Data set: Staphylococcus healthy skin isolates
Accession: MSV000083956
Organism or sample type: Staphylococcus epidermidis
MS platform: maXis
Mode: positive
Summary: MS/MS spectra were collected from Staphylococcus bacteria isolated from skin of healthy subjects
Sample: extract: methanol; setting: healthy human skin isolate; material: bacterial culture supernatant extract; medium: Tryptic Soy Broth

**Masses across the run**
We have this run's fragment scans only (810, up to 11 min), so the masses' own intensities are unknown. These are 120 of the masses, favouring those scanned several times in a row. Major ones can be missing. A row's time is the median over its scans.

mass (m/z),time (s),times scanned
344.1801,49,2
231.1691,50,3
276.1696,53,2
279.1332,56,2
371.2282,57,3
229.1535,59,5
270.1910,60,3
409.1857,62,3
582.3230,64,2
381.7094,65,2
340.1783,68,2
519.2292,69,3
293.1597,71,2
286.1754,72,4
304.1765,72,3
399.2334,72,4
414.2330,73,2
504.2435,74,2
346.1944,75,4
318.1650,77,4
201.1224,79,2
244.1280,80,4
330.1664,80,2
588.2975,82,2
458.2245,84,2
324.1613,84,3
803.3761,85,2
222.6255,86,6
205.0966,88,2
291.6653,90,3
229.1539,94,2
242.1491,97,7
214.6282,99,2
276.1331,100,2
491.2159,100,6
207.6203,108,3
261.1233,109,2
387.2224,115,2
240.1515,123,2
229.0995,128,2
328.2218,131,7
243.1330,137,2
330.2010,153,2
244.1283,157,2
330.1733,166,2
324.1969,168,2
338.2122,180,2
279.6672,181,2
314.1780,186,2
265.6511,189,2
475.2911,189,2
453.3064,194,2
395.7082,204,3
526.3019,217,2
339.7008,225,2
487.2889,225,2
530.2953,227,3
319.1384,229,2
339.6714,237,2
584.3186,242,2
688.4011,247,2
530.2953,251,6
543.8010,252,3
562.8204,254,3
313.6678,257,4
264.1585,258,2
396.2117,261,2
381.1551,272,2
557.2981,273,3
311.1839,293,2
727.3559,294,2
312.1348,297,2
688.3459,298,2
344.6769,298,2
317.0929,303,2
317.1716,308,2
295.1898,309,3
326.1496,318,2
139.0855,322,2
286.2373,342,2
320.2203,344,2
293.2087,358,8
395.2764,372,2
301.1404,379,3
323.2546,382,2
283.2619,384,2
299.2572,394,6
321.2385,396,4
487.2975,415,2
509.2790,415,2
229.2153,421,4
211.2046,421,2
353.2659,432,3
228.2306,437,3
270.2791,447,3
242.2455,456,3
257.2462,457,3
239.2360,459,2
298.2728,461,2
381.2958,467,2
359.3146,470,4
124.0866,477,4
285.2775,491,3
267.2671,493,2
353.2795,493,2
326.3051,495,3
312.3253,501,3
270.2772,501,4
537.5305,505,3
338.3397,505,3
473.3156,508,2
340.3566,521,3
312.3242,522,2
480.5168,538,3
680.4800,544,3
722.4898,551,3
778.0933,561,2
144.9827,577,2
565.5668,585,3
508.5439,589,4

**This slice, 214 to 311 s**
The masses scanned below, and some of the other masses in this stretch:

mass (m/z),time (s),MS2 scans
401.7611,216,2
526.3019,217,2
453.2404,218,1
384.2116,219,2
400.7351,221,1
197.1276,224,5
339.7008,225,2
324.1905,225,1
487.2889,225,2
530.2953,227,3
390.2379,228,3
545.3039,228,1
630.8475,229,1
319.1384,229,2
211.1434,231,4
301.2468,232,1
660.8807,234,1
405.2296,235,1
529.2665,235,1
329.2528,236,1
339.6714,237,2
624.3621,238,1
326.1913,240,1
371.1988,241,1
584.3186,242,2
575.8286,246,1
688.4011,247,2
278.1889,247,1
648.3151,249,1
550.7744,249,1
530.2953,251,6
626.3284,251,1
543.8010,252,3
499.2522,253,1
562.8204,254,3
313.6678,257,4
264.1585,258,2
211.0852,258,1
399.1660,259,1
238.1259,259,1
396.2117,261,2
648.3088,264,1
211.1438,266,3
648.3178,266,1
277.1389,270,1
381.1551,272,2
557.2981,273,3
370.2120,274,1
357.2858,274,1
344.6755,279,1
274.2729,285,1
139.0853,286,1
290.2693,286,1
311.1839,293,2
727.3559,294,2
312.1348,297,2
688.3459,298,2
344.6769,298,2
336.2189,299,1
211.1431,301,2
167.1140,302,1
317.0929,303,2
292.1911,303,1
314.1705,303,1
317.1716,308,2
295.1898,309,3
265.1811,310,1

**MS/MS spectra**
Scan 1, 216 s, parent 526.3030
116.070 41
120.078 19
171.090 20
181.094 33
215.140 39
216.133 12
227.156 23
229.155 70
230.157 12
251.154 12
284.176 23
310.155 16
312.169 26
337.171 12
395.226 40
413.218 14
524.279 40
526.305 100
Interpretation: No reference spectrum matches. No formula scored well. Small ions: 116.070 C5H10NO2+.

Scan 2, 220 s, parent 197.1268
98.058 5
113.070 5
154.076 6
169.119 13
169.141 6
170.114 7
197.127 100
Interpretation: Tentative composition C10H17N2O2+. This scan alone may not settle the call.

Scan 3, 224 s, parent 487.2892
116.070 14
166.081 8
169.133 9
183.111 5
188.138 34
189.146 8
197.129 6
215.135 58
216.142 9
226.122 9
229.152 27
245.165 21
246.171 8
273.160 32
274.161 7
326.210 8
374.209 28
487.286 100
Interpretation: Tentative composition C26H39N4O5+. Confidence 0.75.
Assigned peaks: 116.070 C5H10NO2+; 166.081 C4H12N3O4+; 169.133 C9H17N2O+; 183.111 C9H15N2O2+; 188.138 C8H18N3O2+; 197.129 C10H17N2O2+; 226.122 C15H16NO+; 229.152 C11H21N2O3+; 245.165 C15H21N2O+; 273.160 C16H21N2O2+; 487.286 C26H39N4O5+ (precursor)

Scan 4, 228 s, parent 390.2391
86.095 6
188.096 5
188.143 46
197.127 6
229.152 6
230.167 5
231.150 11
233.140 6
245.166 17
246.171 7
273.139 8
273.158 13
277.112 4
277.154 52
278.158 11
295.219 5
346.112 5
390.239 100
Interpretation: Tentative composition C21H32N3O4+. This scan alone may not settle the call. Confidence 0.76.
Assigned peaks: 86.095 C5H12N+; 188.143 C13H18N+; 197.127 C10H17N2O2+; 229.152 C11H21N2O3+; 230.167 C14H20N3+; 231.150 C14H19N2O+; 245.166 C15H21N2O+; 273.139 C19H17N2+; 273.158 C16H21N2O2+; 277.154 C15H21N2O3+; 295.219 C20H27N2+; 390.239 C21H32N3O4+ (precursor)

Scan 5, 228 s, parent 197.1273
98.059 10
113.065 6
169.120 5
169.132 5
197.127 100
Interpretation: Likely formula C10H16N2O2 ([M+H]+, ion C10H17N2O2+). This scan alone may not settle the call. Confidence 0.72.
Structure candidates for C10H16N2O2 [M+H]+, most likely first: CCCC1NC(=O)C2CCCN2C1=O, p=8%; 3-cyclopropyl-6-propan-2-ylpiperazine-2,5-dione, CC(C)C1NC(=O)C(C2CC2)NC1=O, p=3%; other, p=89%
Assigned peaks: 98.059 C5H8NO+; 169.132 C9H17N2O+; 197.127 C10H17N2O2+ (precursor)

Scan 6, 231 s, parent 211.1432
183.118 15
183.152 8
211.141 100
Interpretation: Ion formula C11H19N2O2+; adduct and structure open. This scan alone may not settle the call.

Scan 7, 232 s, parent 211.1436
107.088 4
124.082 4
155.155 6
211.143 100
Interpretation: Ion formula C11H19N2O2+; adduct and structure open. This scan alone may not settle the call.

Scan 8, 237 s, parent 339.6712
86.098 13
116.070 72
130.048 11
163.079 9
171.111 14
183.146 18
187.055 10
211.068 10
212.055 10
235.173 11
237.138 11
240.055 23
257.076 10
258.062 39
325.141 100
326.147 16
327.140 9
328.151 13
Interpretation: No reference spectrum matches. No formula scored well. Small ions: 116.070 C5H10NO2+, 86.098 C5H12N+.

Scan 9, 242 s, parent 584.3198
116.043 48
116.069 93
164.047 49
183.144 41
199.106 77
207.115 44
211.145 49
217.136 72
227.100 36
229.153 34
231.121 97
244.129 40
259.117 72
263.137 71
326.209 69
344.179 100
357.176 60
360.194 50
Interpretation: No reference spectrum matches. No formula scored well. Small ions: 116.069 C5H10NO2+.

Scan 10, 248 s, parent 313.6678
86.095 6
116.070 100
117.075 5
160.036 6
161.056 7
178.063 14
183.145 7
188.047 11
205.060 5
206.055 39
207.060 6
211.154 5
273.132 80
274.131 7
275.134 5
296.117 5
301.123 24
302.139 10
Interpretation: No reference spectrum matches. No formula scored well. Small ions: 86.095 C5H12N+.

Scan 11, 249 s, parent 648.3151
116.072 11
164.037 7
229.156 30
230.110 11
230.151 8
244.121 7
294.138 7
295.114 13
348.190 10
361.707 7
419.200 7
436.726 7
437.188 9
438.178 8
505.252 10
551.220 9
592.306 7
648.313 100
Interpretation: Tentative composition C31H43N7NaO7+. This ion alone may not settle the call. Confidence 0.63.
Assigned peaks: 116.072 C5H10NO2+; 244.121 C12H14N5O+; 648.313 C31H43N7NaO7+ (precursor)

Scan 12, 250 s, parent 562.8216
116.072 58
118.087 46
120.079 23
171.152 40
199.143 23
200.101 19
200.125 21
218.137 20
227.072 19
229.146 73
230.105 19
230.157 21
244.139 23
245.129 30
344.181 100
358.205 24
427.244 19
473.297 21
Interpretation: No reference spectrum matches. No formula scored well. Small ions: 118.087 C5H12NO2+, 116.072 C5H10NO2+.

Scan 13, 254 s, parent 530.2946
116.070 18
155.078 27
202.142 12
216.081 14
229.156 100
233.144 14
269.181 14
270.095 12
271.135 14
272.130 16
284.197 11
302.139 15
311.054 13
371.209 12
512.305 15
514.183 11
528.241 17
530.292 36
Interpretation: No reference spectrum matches. No formula scored well. Small ions: 116.070 C5H10NO2+.

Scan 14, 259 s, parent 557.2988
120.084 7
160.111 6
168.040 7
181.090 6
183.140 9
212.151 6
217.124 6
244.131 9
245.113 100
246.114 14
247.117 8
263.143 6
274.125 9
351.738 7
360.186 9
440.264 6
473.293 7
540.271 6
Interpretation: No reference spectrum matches. Tentative formulas, best first: C34H41N2O5+, score 0.23.

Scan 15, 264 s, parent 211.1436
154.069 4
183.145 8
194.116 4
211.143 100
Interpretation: Ion formula C11H19N2O2+; adduct and structure open.

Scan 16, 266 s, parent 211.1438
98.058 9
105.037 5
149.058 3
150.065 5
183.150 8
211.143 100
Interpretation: Tentative composition C11H19N2O2+.

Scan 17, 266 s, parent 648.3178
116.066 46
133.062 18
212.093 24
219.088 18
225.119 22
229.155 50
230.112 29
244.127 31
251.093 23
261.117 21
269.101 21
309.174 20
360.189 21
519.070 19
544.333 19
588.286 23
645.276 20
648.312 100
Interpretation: Tentative composition C31H43N7NaO7+. This ion alone may not settle the call. Confidence 0.64.
Assigned peaks: 309.174 C11H25N4O6+; 588.286 C29H39N7NaO5+; 648.312 C31H43N7NaO7+ (precursor)

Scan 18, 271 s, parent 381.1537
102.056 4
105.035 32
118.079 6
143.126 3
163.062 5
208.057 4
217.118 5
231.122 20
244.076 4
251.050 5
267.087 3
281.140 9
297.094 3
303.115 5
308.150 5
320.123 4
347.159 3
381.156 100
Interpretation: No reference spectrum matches. Tentative formulas, best first: C20H21N4O4+, score 0.12. Small ions: 102.056 C4H8NO2+.

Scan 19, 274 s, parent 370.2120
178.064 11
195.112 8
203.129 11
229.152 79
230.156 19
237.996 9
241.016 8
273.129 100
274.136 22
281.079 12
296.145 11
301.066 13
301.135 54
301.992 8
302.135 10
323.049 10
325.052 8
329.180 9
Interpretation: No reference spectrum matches. Tentative formulas, best first: C21H28N3O3+, score 0.14.

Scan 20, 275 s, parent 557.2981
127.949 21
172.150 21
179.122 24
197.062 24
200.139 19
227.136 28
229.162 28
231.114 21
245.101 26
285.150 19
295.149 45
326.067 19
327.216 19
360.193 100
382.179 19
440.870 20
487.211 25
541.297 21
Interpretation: Tentative composition C29H41N4O7+. This scan alone may not settle the call. Confidence 0.70.
Assigned peaks: 197.062 C13H9O2+; 200.139 C9H18N3O2+; 227.136 C6H19N4O5+; 231.114 C13H15N2O2+; 285.150 C18H21O3+; 326.067 C17H12NO6+

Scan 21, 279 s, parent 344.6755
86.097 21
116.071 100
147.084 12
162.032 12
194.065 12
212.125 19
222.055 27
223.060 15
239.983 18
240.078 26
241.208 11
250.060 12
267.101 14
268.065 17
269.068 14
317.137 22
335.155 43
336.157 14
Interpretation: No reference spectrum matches. No formula scored well. Small ions: 116.071 C5H10NO2+, 86.097 C5H12N+. Often a marker: 86.097 (leucine or isoleucine immonium); isomers are possible.

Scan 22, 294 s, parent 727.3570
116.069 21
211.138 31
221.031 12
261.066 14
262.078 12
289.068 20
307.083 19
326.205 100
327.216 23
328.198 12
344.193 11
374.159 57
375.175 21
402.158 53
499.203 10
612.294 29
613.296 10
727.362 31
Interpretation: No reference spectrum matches. No formula scored well. Small ions: 116.069 C5H10NO2+.

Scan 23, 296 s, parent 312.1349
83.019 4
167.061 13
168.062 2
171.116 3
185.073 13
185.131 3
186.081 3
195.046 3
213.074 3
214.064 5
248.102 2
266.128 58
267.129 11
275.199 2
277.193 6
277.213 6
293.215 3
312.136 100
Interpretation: Likely formula C17H17N3O3 ([M+H]+, ion C17H18N3O3+). Confidence 0.86.
Structure candidates for C17H17N3O3 [M+H]+, most likely first: CC(C)C(NC(=O)c1nccc2c1[nH]c1ccccc12)C(=O)O (in silico), p=9%; CC(C)C(NC(=O)c1cc2c(cn1)[nH]c1ccccc12)C(=O)O, p=5%; other, p=86%
Assigned peaks: 167.061 C11H7N2+; 171.116 C13H15+; 185.073 C11H9N2O+; 185.131 C14H17+; 248.102 C12H14N3O3+; 266.128 C16H16N3O+; 312.136 C17H18N3O3+ (precursor)

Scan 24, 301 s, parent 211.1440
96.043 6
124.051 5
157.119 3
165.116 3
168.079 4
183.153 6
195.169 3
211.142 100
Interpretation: Ion formula C11H19N2O2+; adduct and structure open. This scan alone may not settle the call.

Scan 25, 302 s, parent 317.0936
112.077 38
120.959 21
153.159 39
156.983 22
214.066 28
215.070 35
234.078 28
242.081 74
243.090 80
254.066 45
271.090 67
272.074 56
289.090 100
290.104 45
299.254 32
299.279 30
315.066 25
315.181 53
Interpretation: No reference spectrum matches. Tentative formulas, best first: C16H17N2O3S+, score 0.70. If right, neutral C16H16N2O3S, [M+H]+. Assuming C16H17N2O3S+: assigned ions: 272.074 C15H14NO2S+, 271.090 C15H15N2OS+, 215.070 C13H11O3+, 112.077 C6H10NO+. Losses from the precursor: CH3NO to 272.074, CH2O2 to 271.090.

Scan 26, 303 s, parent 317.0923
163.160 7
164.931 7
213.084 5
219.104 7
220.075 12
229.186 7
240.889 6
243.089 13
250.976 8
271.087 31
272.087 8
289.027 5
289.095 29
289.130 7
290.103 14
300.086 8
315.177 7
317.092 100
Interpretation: Ion formula C19H13N2O3+; adduct and structure open. This scan alone may not settle the call.

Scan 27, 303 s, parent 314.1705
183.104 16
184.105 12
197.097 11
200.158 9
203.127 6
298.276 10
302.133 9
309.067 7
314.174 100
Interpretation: Ion formula C17H25NNaO3+; adduct and structure open. This ion alone may not settle the call.

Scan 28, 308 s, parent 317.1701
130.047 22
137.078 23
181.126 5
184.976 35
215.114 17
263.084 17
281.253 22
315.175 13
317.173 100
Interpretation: Ion formula C17H26NaO4+; adduct and structure open. This ion alone may not settle the call.

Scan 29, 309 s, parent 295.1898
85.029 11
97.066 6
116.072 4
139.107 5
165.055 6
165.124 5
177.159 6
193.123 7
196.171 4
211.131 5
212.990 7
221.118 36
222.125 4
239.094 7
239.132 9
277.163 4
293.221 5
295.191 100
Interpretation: Likely formula C17H26O4 ([M+H]+, ion C17H27O4+).

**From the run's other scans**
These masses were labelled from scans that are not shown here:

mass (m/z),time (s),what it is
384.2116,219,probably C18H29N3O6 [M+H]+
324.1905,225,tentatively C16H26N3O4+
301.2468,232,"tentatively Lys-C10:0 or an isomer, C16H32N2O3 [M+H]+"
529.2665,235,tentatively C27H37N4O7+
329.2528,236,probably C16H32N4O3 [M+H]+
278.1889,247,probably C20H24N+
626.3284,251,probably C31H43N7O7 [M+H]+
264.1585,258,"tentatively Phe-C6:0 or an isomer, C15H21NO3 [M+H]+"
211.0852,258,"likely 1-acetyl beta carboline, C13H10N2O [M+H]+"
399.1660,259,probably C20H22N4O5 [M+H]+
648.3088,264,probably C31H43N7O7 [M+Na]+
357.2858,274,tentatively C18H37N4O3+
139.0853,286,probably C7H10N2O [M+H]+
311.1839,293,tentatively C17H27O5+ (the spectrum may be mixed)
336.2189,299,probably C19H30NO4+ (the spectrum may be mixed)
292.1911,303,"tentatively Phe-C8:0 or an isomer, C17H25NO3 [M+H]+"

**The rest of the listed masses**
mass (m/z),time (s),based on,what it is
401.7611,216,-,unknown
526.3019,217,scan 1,unknown
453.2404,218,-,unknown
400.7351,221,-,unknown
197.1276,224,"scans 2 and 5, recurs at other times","probably C10H16N2O2 [M+H]+ (perhaps background, or a peak's tail)"
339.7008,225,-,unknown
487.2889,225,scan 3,tentatively C26H39N4O5+
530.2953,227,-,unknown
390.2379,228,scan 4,tentatively C21H32N3O4+
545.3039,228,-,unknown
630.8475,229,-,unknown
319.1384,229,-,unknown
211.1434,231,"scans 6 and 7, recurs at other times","probably C11H19N2O2+ (perhaps background, or a peak's tail)"
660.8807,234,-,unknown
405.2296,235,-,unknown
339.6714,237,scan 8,unknown
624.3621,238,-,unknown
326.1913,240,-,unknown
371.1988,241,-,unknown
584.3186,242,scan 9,unknown
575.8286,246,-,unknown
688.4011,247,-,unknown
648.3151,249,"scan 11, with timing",probably [M+Na]+ of the molecule that gives 626.3284 (C31H43N7O7)
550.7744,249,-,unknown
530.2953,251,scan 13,unknown
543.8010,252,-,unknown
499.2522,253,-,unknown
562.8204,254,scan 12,unknown
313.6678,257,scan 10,unknown
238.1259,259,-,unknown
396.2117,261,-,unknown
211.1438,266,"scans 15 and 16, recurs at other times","probably C11H19N2O2+ (perhaps background, or a peak's tail)"
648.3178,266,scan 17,tentatively C31H43N7NaO7+
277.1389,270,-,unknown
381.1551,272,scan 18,unknown
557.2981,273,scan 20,tentatively C29H41N4O7+
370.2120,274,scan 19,unknown
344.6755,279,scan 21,unknown
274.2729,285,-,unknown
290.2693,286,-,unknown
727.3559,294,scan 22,unknown
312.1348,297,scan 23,probably C17H17N3O3 [M+H]+
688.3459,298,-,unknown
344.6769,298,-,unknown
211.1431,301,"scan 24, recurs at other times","probably C11H19N2O2+ (perhaps background, or a peak's tail)"
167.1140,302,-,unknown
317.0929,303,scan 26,probably C19H13N2O3+
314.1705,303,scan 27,probably C17H25NNaO3+
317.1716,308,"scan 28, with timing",probably [M+Na]+ of the molecule that gives 295.1898 (C17H26O4)
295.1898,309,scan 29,probably C17H26O4 [M+H]+
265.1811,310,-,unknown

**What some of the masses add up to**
- At 251 s, 2 masses probably come from one molecule, C31H43N7O7: 626.3284 [M+H]+ and 648.3151 [M+Na]+.
- At 309 s, 2 masses probably come from one molecule, C17H26O4: 295.1898 [M+H]+ and 317.1716 [M+Na]+.